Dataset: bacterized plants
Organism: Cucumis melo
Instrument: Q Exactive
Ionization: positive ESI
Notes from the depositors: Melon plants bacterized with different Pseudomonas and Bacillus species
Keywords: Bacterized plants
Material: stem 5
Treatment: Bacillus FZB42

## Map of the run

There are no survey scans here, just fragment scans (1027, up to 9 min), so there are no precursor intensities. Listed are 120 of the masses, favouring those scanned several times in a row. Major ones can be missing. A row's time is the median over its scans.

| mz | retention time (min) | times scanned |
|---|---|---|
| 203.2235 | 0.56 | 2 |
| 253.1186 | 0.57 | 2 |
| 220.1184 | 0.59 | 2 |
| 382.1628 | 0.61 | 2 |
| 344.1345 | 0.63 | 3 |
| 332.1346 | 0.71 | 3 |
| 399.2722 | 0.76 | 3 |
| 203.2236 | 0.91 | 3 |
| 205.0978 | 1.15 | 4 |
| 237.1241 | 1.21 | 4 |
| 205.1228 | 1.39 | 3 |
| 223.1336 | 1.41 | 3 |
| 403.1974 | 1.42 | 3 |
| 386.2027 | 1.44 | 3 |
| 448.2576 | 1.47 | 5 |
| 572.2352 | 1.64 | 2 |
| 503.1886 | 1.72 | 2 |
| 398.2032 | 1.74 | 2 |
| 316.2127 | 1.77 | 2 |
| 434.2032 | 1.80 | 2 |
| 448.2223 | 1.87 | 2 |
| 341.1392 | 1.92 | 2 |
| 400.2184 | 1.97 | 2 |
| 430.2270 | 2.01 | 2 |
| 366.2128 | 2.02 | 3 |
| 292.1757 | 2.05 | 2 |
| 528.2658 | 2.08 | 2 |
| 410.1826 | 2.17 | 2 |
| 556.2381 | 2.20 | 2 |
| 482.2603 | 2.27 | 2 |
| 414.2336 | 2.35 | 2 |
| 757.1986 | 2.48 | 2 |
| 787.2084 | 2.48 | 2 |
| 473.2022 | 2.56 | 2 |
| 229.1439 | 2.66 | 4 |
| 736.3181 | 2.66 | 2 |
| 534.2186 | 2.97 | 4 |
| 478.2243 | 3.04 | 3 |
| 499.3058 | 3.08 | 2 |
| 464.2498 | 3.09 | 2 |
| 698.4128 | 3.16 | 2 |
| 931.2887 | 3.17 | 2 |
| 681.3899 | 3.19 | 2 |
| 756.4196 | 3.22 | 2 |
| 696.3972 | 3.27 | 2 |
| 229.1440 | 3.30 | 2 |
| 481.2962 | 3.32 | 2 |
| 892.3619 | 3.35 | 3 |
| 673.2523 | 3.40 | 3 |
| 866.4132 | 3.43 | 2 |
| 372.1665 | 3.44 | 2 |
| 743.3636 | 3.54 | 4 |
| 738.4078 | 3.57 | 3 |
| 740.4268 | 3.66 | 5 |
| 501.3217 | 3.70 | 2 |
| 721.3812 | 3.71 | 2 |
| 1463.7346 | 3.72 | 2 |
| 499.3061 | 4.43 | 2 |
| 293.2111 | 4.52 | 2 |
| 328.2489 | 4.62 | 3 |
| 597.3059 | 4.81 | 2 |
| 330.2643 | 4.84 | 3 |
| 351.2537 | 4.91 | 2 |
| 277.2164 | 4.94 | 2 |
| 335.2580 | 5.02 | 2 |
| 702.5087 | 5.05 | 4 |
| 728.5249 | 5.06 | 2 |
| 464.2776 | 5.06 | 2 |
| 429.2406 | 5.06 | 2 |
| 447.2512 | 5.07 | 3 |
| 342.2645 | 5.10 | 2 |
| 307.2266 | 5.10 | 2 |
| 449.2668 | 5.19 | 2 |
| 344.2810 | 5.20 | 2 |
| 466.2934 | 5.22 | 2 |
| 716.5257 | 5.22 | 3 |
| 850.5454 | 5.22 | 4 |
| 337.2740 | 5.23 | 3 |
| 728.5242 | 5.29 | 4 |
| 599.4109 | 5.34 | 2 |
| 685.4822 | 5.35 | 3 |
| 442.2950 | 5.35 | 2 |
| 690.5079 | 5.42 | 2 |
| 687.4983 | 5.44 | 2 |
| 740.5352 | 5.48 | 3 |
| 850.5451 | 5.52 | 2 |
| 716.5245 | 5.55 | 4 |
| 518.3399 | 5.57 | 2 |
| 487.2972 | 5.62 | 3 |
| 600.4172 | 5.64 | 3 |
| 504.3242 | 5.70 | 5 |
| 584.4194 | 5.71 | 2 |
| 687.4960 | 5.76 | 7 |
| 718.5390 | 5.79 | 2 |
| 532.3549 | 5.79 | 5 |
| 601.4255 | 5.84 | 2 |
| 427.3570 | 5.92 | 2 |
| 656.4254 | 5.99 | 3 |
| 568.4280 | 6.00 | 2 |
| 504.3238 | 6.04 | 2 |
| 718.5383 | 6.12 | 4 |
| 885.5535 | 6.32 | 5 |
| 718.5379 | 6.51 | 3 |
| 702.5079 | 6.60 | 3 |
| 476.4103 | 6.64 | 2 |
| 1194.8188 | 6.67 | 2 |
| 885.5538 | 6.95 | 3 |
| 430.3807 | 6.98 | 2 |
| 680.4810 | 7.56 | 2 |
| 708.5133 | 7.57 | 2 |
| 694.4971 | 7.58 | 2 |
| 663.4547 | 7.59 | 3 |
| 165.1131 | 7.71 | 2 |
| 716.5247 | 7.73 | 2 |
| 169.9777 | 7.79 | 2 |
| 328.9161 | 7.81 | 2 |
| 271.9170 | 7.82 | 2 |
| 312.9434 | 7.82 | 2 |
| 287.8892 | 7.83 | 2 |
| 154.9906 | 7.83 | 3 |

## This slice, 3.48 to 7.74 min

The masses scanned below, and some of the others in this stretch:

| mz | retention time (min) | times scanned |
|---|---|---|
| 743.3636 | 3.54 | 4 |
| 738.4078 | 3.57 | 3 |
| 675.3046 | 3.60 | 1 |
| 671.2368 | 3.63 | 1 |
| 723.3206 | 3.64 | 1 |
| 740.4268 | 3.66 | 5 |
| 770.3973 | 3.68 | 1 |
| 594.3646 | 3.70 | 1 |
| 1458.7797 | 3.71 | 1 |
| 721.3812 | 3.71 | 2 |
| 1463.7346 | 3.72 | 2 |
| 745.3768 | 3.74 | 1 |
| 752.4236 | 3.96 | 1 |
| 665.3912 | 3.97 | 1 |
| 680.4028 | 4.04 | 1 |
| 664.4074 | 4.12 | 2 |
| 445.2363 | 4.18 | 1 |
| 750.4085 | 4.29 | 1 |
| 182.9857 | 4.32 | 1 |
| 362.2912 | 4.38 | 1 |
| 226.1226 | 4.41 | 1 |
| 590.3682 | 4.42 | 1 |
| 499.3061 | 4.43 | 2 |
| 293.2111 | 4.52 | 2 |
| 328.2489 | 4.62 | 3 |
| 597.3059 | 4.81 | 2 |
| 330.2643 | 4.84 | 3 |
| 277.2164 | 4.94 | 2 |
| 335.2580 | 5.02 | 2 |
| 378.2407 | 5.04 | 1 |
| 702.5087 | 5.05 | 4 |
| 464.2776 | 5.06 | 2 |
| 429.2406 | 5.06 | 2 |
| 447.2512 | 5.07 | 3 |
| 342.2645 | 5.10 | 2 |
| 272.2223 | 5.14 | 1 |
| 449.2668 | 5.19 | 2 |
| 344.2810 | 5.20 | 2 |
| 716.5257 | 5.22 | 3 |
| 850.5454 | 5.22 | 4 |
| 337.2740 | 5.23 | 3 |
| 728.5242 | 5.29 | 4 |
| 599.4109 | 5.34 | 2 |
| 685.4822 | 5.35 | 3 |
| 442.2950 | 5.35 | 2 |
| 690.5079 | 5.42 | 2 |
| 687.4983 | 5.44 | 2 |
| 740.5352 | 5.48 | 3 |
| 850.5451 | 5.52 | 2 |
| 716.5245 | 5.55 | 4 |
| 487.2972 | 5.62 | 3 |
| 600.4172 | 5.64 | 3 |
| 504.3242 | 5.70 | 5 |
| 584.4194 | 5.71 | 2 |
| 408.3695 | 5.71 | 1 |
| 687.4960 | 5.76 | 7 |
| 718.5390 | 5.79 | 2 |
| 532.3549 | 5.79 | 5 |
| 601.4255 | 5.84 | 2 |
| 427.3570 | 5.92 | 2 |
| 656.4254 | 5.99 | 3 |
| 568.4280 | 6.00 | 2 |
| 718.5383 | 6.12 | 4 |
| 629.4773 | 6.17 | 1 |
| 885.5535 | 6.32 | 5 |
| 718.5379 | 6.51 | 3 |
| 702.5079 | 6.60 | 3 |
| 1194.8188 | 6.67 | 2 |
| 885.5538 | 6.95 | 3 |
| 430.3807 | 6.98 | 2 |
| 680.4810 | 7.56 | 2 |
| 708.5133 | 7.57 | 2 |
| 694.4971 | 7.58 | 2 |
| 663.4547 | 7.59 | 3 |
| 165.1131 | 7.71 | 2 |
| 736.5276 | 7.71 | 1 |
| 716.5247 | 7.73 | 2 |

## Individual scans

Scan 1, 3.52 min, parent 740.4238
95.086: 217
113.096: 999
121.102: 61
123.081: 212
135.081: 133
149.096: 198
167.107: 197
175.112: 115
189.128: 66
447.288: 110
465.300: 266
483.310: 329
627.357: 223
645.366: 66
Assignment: [M+NH4]+ of C38H58O13; probably Arvenin II, CC(=O)OC(C)(C)CCC(=O)C(C)(O)C1C(O)CC2(C)C3CC=C4C(CC(OC5OC(CO)C(O)C(O)C5O)C(=O)C4(C)C)C3(C)C(=O)CC12C or a near isomer. Class: Steroids and steroid derivatives.
Peak formulas, by exact mass: m/z 95.086 C7H11+; m/z 113.096 C7H13O+; m/z 121.102 C9H13+; m/z 123.081 C8H11O+; m/z 135.081 C9H11O+; m/z 149.096 C10H13O+; m/z 167.107 C10H15O2+; m/z 175.112 C12H15O+; m/z 189.128 C13H17O+; m/z 483.310 C30H43O5+; m/z 645.366 C36H53O10+
Ranked candidates for C38H58O13 [M+NH4]+: Arvenin II, CC(=O)OC(C)(C)CCC(=O)C(C)(O)C1C(O)CC2(C)C3CC=C4C(CC(OC5OC(CO)C(O)C(O)C5O)C(=O)C4(C)C)C3(C)C(=O)CC12C (0.13); other (0.87)

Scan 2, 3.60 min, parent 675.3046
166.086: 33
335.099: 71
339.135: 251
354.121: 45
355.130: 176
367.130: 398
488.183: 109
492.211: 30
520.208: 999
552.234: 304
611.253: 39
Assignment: Likely formula C36H42N4O9 ([M+H]+, ion C36H43N4O9+). Class: Tetrapyrroles and derivatives.
Peak formulas, by exact mass: m/z 335.099 C14H15N4O6+; m/z 339.135 C19H19N2O4+; m/z 355.130 C19H19N2O5+; m/z 367.130 C20H19N2O5+; m/z 488.183 C27H26N3O6+; m/z 520.208 C28H30N3O7+; m/z 552.234 C29H34N3O8+

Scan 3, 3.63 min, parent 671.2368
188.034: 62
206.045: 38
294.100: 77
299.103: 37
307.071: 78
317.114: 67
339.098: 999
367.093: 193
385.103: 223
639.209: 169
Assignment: Best ion formula, uncertain: C35H35N4O10+.
Peak formulas, by exact mass: m/z 188.034 C10H6NO3+; m/z 307.071 C17H11N2O4+; m/z 317.114 C16H17N2O5+; m/z 339.098 C18H15N2O5+; m/z 367.093 C19H15N2O6+; m/z 385.103 C19H17N2O7+; m/z 639.209 C34H31N4O9+

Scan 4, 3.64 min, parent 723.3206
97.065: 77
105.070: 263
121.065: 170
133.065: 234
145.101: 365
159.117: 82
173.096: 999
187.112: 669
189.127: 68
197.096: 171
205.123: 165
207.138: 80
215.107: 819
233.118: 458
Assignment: Formula candidates: C29H56O18P+, score 0.27; C31H51N2O17+, score 0.20; C34H52NaO15+, score 0.14. By mass alone: 159.117 C12H15+, 145.101 C11H13+, 121.065 C8H9O+, 105.070 C8H9+, 97.065 C6H9O+.

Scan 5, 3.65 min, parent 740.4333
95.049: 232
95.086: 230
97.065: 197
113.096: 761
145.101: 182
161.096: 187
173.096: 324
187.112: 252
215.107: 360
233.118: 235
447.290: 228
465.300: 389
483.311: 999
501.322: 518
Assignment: Formula candidates: C40H63NNaO10+, score 0.09. By mass alone: 145.101 C11H13+, 113.096 C7H13O+, 97.065 C6H9O+, 95.086 C7H11+, 95.049 C6H7O+.

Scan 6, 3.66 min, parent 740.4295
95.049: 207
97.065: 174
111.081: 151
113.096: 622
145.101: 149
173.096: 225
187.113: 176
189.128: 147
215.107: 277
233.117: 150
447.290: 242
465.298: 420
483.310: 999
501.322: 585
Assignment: Formula candidates: C42H63NO8P+, score 0.11. By mass alone: 145.101 C11H13+, 113.096 C7H13O+, 111.081 C7H11O+, 97.065 C6H9O+, 95.049 C6H7O+.

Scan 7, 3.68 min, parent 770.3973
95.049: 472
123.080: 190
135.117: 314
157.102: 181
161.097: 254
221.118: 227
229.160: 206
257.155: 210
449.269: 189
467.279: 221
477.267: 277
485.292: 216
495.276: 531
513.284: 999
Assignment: Likely formula C38H56O15 ([M+NH4]+, ion C38H60NO15+).
Peak formulas, by exact mass: m/z 95.049 C6H7O+; m/z 123.080 C8H11O+; m/z 135.117 C10H15+; m/z 157.102 C12H13+; m/z 161.097 C11H13O+; m/z 221.118 C13H17O3+; m/z 229.160 C16H21O+; m/z 257.155 C17H21O2+; m/z 467.279 C29H39O5+; m/z 485.292 C29H41O6+; m/z 513.284 C30H41O7+

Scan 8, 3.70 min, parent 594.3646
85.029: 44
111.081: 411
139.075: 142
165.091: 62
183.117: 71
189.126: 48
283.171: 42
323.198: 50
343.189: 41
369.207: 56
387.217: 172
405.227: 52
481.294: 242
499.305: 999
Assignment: [M+NH4]+ of C32H48O9; a weak lead is CC(=O)OC(C)(C)C=CC(=O)C(C)(O)C1C(O)CC2(C)C3C(O)C=C4C(CC(O)C(O)C4(C)C)C3(C)C(=O)CC12C or something close to it.
Peak formulas, by exact mass: m/z 85.029 C4H5O2+; m/z 111.081 C7H11O+; m/z 139.075 C8H11O2+; m/z 165.091 C10H13O2+; m/z 183.117 C14H15+; m/z 283.171 C19H23O2+; m/z 387.217 C23H31O5+; m/z 405.227 C23H33O6+; m/z 481.294 C30H41O5+; m/z 499.305 C30H43O6+
Ranked candidates for C32H48O9 [M+NH4]+: CC(=O)OC(C)(C)C=CC(=O)C(C)(O)C1C(O)CC2(C)C3C(O)C=C4C(CC(O)C(O)C4(C)C)C3(C)C(=O)CC12C (0.34); CC(=O)OC1C(C(C)(O)C(=O)C=CC(C)(C)O)C2(C)CC(=O)C3(C)C4CC(O)C(O)C(C)(C)C4=CCC3C2(C)C1O (0.05); CC(=O)OC(C)(C)C=CC(=O)C(C)(O)C1C(O)CC2(C)C3CC=C(C(C)C)C(CC(=O)CO)C3(CO)C(=O)CC12C (0.04); CC(=O)OC1C(O)C(C(C)(O)C(=O)C=CC(C)(C)O)C2(C)CC(=O)C3(C)C4CC(O)C(O)C(C)(C)C4=CCC3C12C (0.04); other (0.53)

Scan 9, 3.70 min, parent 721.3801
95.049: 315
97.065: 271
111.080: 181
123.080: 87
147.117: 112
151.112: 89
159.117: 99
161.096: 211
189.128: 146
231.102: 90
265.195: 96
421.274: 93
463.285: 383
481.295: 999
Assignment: [M+H]+ of Cucurbitacin B 2-O-beta-D-glucoside (C38H56O13); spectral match. OC1C(OC2CC3C(=CCC4C3(C)C(=O)CC3(C)C(C(C)(O)C(=O)C=CC(C)(C)OC(C)=O)C(O)CC43C)C(C)(C)C2=O)OC(CO)C(O)C1O Regioisomers cannot be ruled out by MS2. Belongs to Steroids and steroid derivatives.
Peak formulas, by exact mass: m/z 95.049 C6H7O+; m/z 97.065 C6H9O+; m/z 111.080 C7H11O+; m/z 123.080 C8H11O+; m/z 147.117 C11H15+; m/z 151.112 C10H15O+; m/z 159.117 C12H15+; m/z 161.096 C11H13O+; m/z 189.128 C13H17O+; m/z 231.102 C14H15O3+; m/z 265.195 C20H25+; m/z 421.274 C28H37O3+; m/z 463.285 C30H39O4+; m/z 481.295 C30H41O5+

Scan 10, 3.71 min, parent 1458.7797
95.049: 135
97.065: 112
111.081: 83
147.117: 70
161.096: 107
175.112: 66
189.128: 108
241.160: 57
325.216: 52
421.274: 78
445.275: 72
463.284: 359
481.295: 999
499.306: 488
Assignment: Appears at about the same time as scan 9, and the two masses fit one molecule, C38H56O13, as [M+H]+ there and [2M+NH4]+ here. [2M+NH4]+ of C38H56O13; a weak lead is Cucurbitacin B 2-O-beta-D-glucoside, CC(=O)OC(C)(C)C=CC(=O)C(C)(O)C1C(O)CC2(C)C3CC=C4C(CC(OC5OC(CO)C(O)C(O)C5O)C(=O)C4(C)C)C3(C)C(=O)CC12C or something close to it. Class: Steroids and steroid derivatives. This ion alone may not settle the call.
Peak formulas, by exact mass: m/z 95.049 C6H7O+; m/z 97.065 C6H9O+; m/z 111.081 C7H11O+; m/z 147.117 C11H15+; m/z 161.096 C11H13O+; m/z 175.112 C12H15O+; m/z 189.128 C13H17O+; m/z 241.160 C17H21O+; m/z 325.216 C22H29O2+; m/z 421.274 C28H37O3+; m/z 445.275 C30H37O3+; m/z 463.284 C30H39O4+; m/z 481.295 C30H41O5+; m/z 499.306 C30H43O6+

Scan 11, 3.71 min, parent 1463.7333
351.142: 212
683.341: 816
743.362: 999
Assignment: Elutes with scan 9, and the two masses fit one molecule, C38H56O13, as [M+H]+ there and [2M+Na]+ here. The ion is then C76H112NaO26+.

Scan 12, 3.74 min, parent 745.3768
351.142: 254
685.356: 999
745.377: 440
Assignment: [M+Na]+ of C38H58O13; probably Arvenin II, CC(=O)OC(C)(C)CCC(=O)C(C)(O)C1C(O)CC2(C)C3CC=C4C(CC(OC5OC(CO)C(O)C(O)C5O)C(=O)C4(C)C)C3(C)C(=O)CC12C or a near isomer. Class: Steroids and steroid derivatives.
Peak formulas, by exact mass: m/z 351.142 C16H24NaO7+; m/z 685.356 C36H54NaO11+; m/z 745.377 C38H58NaO13+ (precursor)
Ranked candidates for C38H58O13 [M+Na]+: Arvenin II, CC(=O)OC(C)(C)CCC(=O)C(C)(O)C1C(O)CC2(C)C3CC=C4C(CC(OC5OC(CO)C(O)C(O)C5O)C(=O)C4(C)C)C3(C)C(=O)CC12C (0.45); other (0.55)

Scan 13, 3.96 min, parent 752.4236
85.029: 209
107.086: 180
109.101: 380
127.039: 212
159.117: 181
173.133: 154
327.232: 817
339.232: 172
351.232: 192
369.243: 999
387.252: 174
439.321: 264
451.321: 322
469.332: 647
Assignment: Likely formula C39H58O13 ([M+NH4]+, ion C39H62NO13+). This scan alone may not settle the call.
Peak formulas, by exact mass: m/z 85.029 C4H5O2+; m/z 107.086 C8H11+; m/z 109.101 C8H13+; m/z 127.039 C6H7O3+; m/z 159.117 C12H15+; m/z 173.133 C13H17+; m/z 327.232 C22H31O2+; m/z 339.232 C23H31O2+; m/z 351.232 C24H31O2+; m/z 369.243 C24H33O3+; m/z 387.252 C24H35O4+; m/z 439.321 C29H43O3+; m/z 451.321 C30H43O3+; m/z 469.332 C30H45O4+

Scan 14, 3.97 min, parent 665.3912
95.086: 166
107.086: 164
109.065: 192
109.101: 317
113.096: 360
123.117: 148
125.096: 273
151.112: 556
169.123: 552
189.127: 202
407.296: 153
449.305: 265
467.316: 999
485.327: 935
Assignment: [M+H]+ of C36H56O11; a weak lead is C=C(C)CCC(=O)C(C)(O)C1C(O)CC2(C)C3CC=C4C(CC(O)C(OC5OC(CO)C(O)C(O)C5O)C4(C)C)C3(C)C(=O)CC12C or something close to it. Class: Steroids and steroid derivatives.
Peak formulas, by exact mass: m/z 95.086 C7H11+; m/z 107.086 C8H11+; m/z 109.065 C7H9O+; m/z 109.101 C8H13+; m/z 113.096 C7H13O+; m/z 123.117 C9H15+; m/z 125.096 C8H13O+; m/z 151.112 C10H15O+; m/z 169.123 C10H17O2+; m/z 189.127 C13H17O+; m/z 407.296 C28H39O2+; m/z 467.316 C30H43O4+; m/z 485.327 C30H45O5+

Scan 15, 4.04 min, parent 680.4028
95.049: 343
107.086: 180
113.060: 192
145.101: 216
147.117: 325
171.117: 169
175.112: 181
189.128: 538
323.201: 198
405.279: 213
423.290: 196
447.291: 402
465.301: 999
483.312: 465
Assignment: Likely formula C36H54O11 ([M+NH4]+, ion C36H58NO11+).
Peak formulas, by exact mass: m/z 95.049 C6H7O+; m/z 107.086 C8H11+; m/z 113.060 C6H9O2+; m/z 145.101 C11H13+; m/z 147.117 C11H15+; m/z 171.117 C13H15+; m/z 175.112 C12H15O+; m/z 189.128 C13H17O+; m/z 323.201 C22H27O2+; m/z 423.290 C28H39O3+; m/z 483.312 C30H43O5+

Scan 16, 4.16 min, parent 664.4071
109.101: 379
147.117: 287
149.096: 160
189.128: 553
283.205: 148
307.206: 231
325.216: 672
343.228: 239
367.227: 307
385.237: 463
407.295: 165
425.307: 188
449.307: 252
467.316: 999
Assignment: Likely formula C36H54O10 ([M+NH4]+, ion C36H58NO10+). Class: Steroids and steroid derivatives.
Peak formulas, by exact mass: m/z 109.101 C8H13+; m/z 147.117 C11H15+; m/z 149.096 C10H13O+; m/z 189.128 C13H17O+; m/z 283.205 C20H27O+; m/z 307.206 C22H27O+; m/z 325.216 C22H29O2+; m/z 343.228 C22H31O3+; m/z 367.227 C24H31O3+; m/z 385.237 C24H33O4+; m/z 407.295 C28H39O2+; m/z 467.316 C30H43O4+
Ranked candidates for C36H54O10 [M+NH4]+: CC(C)=CC1CC(C)(O)C2C(CC3(C)C4CC=C5C(CC(OC6OC(CO)C(O)C(O)C6O)C(=O)C5(C)C)C4(C)C(=O)CC23C)O1 (in silico) (0.12); other (0.88)

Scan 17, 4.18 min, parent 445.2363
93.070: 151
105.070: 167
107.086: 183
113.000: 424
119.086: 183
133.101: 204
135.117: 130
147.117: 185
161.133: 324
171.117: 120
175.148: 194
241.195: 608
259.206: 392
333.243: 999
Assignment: Likely formula C22H37O7P ([M+H]+, ion C22H38O7P+).
Peak formulas, by exact mass: m/z 93.070 C7H9+; m/z 105.070 C8H9+; m/z 107.086 C8H11+; m/z 113.000 CH6O4P+; m/z 119.086 C9H11+; m/z 133.101 C10H13+; m/z 135.117 C10H15+; m/z 147.117 C11H15+; m/z 161.133 C12H17+; m/z 171.117 C13H15+; m/z 175.148 C13H19+; m/z 241.195 C18H25+; m/z 259.206 C18H27O+; m/z 333.243 C21H33O3+
Ranked candidates for C22H37O7P [M+H]+: CCC=CCC=CCC=CCC=CCCCCC(=O)OCC(O)COP(=O)(O)OC (in silico) (0.08); CCC=CCC=CCC=CCC=CCCCCC(=O)OC(CO)COP(=O)(O)OC (in silico) (0.03); other (0.89)

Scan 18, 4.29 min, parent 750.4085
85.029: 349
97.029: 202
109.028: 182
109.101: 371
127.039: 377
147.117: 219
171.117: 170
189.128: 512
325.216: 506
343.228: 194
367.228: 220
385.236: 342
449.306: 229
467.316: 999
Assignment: Likely formula C39H56O13 ([M+NH4]+, ion C39H60NO13+).
Peak formulas, by exact mass: m/z 85.029 C4H5O2+; m/z 97.029 C5H5O2+; m/z 109.028 C6H5O2+; m/z 109.101 C8H13+; m/z 127.039 C6H7O3+; m/z 147.117 C11H15+; m/z 171.117 C13H15+; m/z 189.128 C13H17O+; m/z 325.216 C22H29O2+; m/z 343.228 C22H31O3+; m/z 367.228 C24H31O3+; m/z 385.236 C24H33O4+; m/z 449.306 C30H41O3+; m/z 467.316 C30H43O4+
Ranked candidates for C39H56O13 [M+NH4]+: CC(C)=CC1CC(C)(O)C2C(CC3(C)C4CC=C5C(CC(OC6OC(COC(=O)CC(=O)O)C(O)C(O)C6O)C(=O)C5(C)C)C4(C)C(=O)CC23C)O1 (in silico) (0.17); other (0.83)

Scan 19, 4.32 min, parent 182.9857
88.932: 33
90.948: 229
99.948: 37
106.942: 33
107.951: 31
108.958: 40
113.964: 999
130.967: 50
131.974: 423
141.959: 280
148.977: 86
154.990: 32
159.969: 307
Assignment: Probably not a sample metabolite as such: iron adduct ion, FeC5H7N2O2+.

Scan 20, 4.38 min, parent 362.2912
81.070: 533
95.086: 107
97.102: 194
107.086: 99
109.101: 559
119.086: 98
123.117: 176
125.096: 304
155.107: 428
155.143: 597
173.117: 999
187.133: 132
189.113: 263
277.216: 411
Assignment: Probably FA 19:1;O3, C19H36O5, as [M+NH4]+.
Peak formulas, by exact mass: m/z 81.070 C6H9+; m/z 95.086 C7H11+; m/z 97.102 C7H13+; m/z 107.086 C8H11+; m/z 109.101 C8H13+; m/z 119.086 C9H11+; m/z 123.117 C9H15+; m/z 125.096 C8H13O+; m/z 155.107 C9H15O2+; m/z 155.143 C10H19O+; m/z 173.117 C9H17O3+; m/z 187.133 C10H19O3+; m/z 189.113 C9H17O4+; m/z 277.216 C18H29O2+

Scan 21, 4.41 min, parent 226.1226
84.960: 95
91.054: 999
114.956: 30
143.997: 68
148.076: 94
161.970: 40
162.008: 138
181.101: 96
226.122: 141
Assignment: Best ion formula, uncertain: C15H16NO+.
Peak formulas, by exact mass: m/z 91.054 C7H7+; m/z 148.076 C9H10NO+; m/z 181.101 C14H13+; m/z 226.122 C15H16NO+ (precursor)

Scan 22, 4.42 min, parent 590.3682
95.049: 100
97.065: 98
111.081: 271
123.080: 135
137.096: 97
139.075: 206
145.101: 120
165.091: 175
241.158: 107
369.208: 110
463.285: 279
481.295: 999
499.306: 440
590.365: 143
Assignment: [M+NH4]+ of C33H48O8; best candidate, uncertain: CCC(=O)OC(C)(C)C=CC(=O)C(C)(O)C1C(O)CC2(C)C3CC=C4C(CC(O)C(=O)C4(C)C)C3(C)C(=O)CC12C. Class: Steroids and steroid derivatives.
Peak formulas, by exact mass: m/z 95.049 C6H7O+; m/z 97.065 C6H9O+; m/z 111.081 C7H11O+; m/z 123.080 C8H11O+; m/z 137.096 C9H13O+; m/z 139.075 C8H11O2+; m/z 145.101 C11H13+; m/z 165.091 C10H13O2+; m/z 241.158 C17H21O+; m/z 463.285 C30H39O4+; m/z 481.295 C30H41O5+; m/z 499.306 C30H43O6+; m/z 590.365 C33H52NO8+ (precursor)
Ranked candidates for C33H48O8 [M+NH4]+: CCC(=O)OC(C)(C)C=CC(=O)C(C)(O)C1C(O)CC2(C)C3CC=C4C(CC(O)C(=O)C4(C)C)C3(C)C(=O)CC12C (0.62); other (0.38)

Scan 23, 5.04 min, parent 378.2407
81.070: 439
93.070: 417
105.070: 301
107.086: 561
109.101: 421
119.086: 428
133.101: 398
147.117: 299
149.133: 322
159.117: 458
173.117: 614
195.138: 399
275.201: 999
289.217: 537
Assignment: Formula candidates: C18H37NO5P+, score 0.71. If right, neutral C18H36NO5P, [M+H]+. If C18H37NO5P+: assigned ions: 275.201 C18H27O2+, 195.138 C12H19O2+, 159.117 C12H15+, 149.133 C11H17+, 147.117 C11H15+, 133.101 C10H13+, 119.086 C9H11+, 109.101 C8H13+, 107.086 C8H11+, 105.070 C8H9+, 93.070 C7H9+, 81.070 C6H9+.

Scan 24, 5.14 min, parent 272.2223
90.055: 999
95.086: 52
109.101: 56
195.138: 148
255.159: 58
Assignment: Likely formula C15H29NO3 ([M+H]+, ion C15H30NO3+). Class: Carboxylic acids and derivatives.
Peak formulas, by exact mass: m/z 90.055 C3H8NO2+; m/z 95.086 C7H11+; m/z 109.101 C8H13+; m/z 195.138 C12H19O2+
Ranked candidates for C15H29NO3 [M+H]+: 2-(dodecanoylamino)propanoic acid, CCCCCCCCCCCC(=O)NC(C)C(=O)O (0.19); N-Dodecanoyl-N-methylglycine, CCCCCCCCCCCC(=O)N(C)CC(=O)O (0.10); other (0.71)

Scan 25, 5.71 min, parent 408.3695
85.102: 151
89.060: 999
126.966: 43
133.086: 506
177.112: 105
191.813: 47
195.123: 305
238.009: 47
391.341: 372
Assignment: [M+NH4]+ of C22H46O5; a weak lead is 2-[2-[2-(2-tetradecoxyethoxy)ethoxy]ethoxy]ethanol, CCCCCCCCCCCCCCOCCOCCOCCOCCO or something close to it. Class: Organooxygen compounds.
Peak formulas, by exact mass: m/z 85.102 C6H13+; m/z 195.123 C8H19O5+; m/z 391.341 C22H47O5+

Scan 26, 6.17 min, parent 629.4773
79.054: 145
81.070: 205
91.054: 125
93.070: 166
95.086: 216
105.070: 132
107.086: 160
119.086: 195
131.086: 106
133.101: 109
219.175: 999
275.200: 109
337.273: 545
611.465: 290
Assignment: Formula candidates: C39H65O6+, score 0.87. If right, neutral C39H64O6, [M+H]+. If C39H65O6+: assigned product ions: 337.273 C21H37O3+, 275.200 C18H27O2+, 219.175 C15H23O+, 133.101 C10H13+, 131.086 C10H11+, 119.086 C9H11+, 107.086 C8H11+, 105.070 C8H9+, 95.086 C7H11+, 93.070 C7H9+, 91.054 C7H7+, 81.070 C6H9+, 79.054 C6H7+. Precursor loses H2O to 611.465.

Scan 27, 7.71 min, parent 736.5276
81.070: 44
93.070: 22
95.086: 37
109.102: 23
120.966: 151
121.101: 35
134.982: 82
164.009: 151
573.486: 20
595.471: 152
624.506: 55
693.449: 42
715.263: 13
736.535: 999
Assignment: By mass alone: 121.101 C9H13+, 109.102 C8H13+, 95.086 C7H11+, 93.070 C7H9+, 81.070 C6H9+.

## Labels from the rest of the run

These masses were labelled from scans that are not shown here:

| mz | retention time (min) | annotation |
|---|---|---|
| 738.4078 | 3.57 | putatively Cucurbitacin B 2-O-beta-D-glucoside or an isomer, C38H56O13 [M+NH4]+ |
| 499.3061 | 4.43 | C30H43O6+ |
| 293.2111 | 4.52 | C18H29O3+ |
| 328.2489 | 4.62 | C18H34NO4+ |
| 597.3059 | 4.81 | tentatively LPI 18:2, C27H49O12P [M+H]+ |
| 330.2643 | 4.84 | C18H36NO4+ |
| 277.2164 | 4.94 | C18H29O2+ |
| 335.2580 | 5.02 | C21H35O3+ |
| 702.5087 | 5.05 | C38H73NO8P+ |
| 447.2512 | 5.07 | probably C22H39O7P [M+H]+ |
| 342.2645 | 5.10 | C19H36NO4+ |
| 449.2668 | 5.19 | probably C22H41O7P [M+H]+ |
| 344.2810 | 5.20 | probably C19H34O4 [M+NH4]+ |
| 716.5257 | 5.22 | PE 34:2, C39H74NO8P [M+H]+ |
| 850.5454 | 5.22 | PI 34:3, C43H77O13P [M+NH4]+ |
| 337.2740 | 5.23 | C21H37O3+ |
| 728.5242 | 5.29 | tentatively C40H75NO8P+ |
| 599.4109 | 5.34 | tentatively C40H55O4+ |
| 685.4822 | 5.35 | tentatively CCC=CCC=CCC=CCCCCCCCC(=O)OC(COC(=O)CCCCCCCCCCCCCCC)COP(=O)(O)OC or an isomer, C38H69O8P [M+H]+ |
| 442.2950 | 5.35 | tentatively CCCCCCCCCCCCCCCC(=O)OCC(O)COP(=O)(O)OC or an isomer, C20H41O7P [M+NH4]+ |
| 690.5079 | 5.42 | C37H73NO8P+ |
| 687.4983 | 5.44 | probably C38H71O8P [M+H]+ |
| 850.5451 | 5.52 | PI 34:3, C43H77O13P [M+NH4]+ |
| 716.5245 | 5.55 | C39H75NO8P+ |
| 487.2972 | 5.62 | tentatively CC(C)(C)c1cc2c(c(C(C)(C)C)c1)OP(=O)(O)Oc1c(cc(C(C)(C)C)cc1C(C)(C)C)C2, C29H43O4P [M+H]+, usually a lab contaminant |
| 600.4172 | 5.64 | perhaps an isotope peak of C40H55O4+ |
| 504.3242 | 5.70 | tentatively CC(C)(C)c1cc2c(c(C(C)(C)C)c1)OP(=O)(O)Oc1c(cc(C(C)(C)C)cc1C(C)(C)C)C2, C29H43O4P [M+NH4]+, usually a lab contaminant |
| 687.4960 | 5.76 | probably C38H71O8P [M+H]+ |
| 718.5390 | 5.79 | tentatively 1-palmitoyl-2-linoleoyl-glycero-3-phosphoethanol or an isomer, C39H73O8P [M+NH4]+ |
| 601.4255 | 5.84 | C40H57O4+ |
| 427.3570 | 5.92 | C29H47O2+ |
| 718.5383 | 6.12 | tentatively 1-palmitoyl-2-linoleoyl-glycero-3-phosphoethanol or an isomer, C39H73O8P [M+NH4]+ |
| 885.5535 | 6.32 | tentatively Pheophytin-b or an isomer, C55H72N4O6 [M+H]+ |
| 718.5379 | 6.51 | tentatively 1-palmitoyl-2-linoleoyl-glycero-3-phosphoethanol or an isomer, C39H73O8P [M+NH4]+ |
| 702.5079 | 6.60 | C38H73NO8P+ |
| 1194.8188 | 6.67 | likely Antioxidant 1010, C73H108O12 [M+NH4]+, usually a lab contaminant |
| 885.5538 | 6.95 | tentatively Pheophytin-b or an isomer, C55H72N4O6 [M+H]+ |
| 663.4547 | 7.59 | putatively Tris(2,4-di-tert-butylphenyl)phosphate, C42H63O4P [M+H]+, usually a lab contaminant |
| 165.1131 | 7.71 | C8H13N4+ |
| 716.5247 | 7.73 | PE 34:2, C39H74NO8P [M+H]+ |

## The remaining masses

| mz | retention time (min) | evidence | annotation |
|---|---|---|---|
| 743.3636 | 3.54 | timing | probably [M+Na]+ of the molecule that gives 738.4078 (putatively Cucurbitacin B 2-O-beta-D-glucoside or an isomer) |
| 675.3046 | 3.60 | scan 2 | probably C36H42N4O9 [M+H]+ |
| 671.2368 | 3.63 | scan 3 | tentatively C35H35N4O10+ |
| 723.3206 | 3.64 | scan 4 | no label |
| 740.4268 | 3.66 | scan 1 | likely Arvenin II or an isomer, C38H58O13 [M+NH4]+ |
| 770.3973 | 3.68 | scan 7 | probably C38H56O15 [M+NH4]+ |
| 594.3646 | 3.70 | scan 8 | tentatively CC(=O)OC(C)(C)C=CC(=O)C(C)(O)C1C(O)CC2(C)C3C(O)C=C4C(CC(O)C(O)C4(C)C)C3(C)C(=O)CC12C or an isomer, C32H48O9 [M+NH4]+ |
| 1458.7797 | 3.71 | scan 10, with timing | probably [2M+NH4]+ of the molecule that gives 721.3812 (putatively Cucurbitacin B 2-O-beta-D-glucoside or an isomer) |
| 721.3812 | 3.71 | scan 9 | putatively Cucurbitacin B 2-O-beta-D-glucoside or an isomer, C38H56O13 [M+H]+ |
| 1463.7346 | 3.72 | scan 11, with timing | probably [2M+Na]+ of the molecule that gives 721.3812 (putatively Cucurbitacin B 2-O-beta-D-glucoside or an isomer) |
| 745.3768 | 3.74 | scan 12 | likely Arvenin II or an isomer, C38H58O13 [M+Na]+ |
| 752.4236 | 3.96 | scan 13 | probably C39H58O13 [M+NH4]+ |
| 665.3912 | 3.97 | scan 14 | tentatively C=C(C)CCC(=O)C(C)(O)C1C(O)CC2(C)C3CC=C4C(CC(O)C(OC5OC(CO)C(O)C(O)C5O)C4(C)C)C3(C)C(=O)CC12C or an isomer, C36H56O11 [M+H]+ |
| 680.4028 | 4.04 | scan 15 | probably C36H54O11 [M+NH4]+ |
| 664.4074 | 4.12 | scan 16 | probably C36H54O10 [M+NH4]+ |
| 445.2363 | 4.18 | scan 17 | probably C22H37O7P [M+H]+ |
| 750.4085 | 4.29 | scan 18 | probably C39H56O13 [M+NH4]+ |
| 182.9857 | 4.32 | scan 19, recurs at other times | probably an iron adduct ion (perhaps background, or a peak's tail) |
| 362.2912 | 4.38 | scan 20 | likely FA 19:1;O3, C19H36O5 [M+NH4]+ |
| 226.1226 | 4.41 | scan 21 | tentatively C15H16NO+ |
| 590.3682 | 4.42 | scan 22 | tentatively CCC(=O)OC(C)(C)C=CC(=O)C(C)(O)C1C(O)CC2(C)C3CC=C4C(CC(O)C(=O)C4(C)C)C3(C)C(=O)CC12C, C33H48O8 [M+NH4]+ |
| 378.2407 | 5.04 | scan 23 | no label |
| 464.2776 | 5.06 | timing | probably [M+NH4]+ of the molecule that gives 447.2512 (C22H39O7P) |
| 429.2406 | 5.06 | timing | probably [M+H-H2O]+ of the molecule that gives 447.2512 (C22H39O7P) |
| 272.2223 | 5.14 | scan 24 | probably C15H29NO3 [M+H]+ |
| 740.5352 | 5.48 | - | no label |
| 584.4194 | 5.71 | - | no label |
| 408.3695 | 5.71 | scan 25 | tentatively 2-[2-[2-(2-tetradecoxyethoxy)ethoxy]ethoxy]ethanol or an isomer, C22H46O5 [M+NH4]+, usually a lab contaminant |
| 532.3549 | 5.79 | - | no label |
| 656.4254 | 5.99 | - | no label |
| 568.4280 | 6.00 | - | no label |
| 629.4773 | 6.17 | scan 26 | no label |
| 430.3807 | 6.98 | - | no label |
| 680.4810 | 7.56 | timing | probably [M+NH4]+ of the molecule that gives 663.4547 (putatively Tris(2,4-di-tert-butylphenyl)phosphate), usually a lab contaminant |
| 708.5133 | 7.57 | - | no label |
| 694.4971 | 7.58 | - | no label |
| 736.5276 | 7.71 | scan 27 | no label |

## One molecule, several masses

- At 3.57 min, 2 masses probably come from one molecule, putatively Cucurbitacin B 2-O-beta-D-glucoside or an isomer (C38H56O13): 738.4078 [M+NH4]+ and 743.3636 [M+Na]+.
- At 3.71 min, 3 masses probably come from one molecule, putatively Cucurbitacin B 2-O-beta-D-glucoside or an isomer (C38H56O13): 721.3812 [M+H]+, 1463.7346 [2M+Na]+ and 1458.7797 [2M+NH4]+.
- At 5.07 min, 3 masses probably come from one molecule, C22H39O7P: 447.2512 [M+H]+, 464.2776 [M+NH4]+ and 429.2406 [M+H-H2O]+.
- At 7.59 min, 2 masses probably come from one molecule, putatively Tris(2,4-di-tert-butylphenyl)phosphate (C42H63O4P), usually a lab contaminant: 663.4547 [M+H]+ and 680.4810 [M+NH4]+.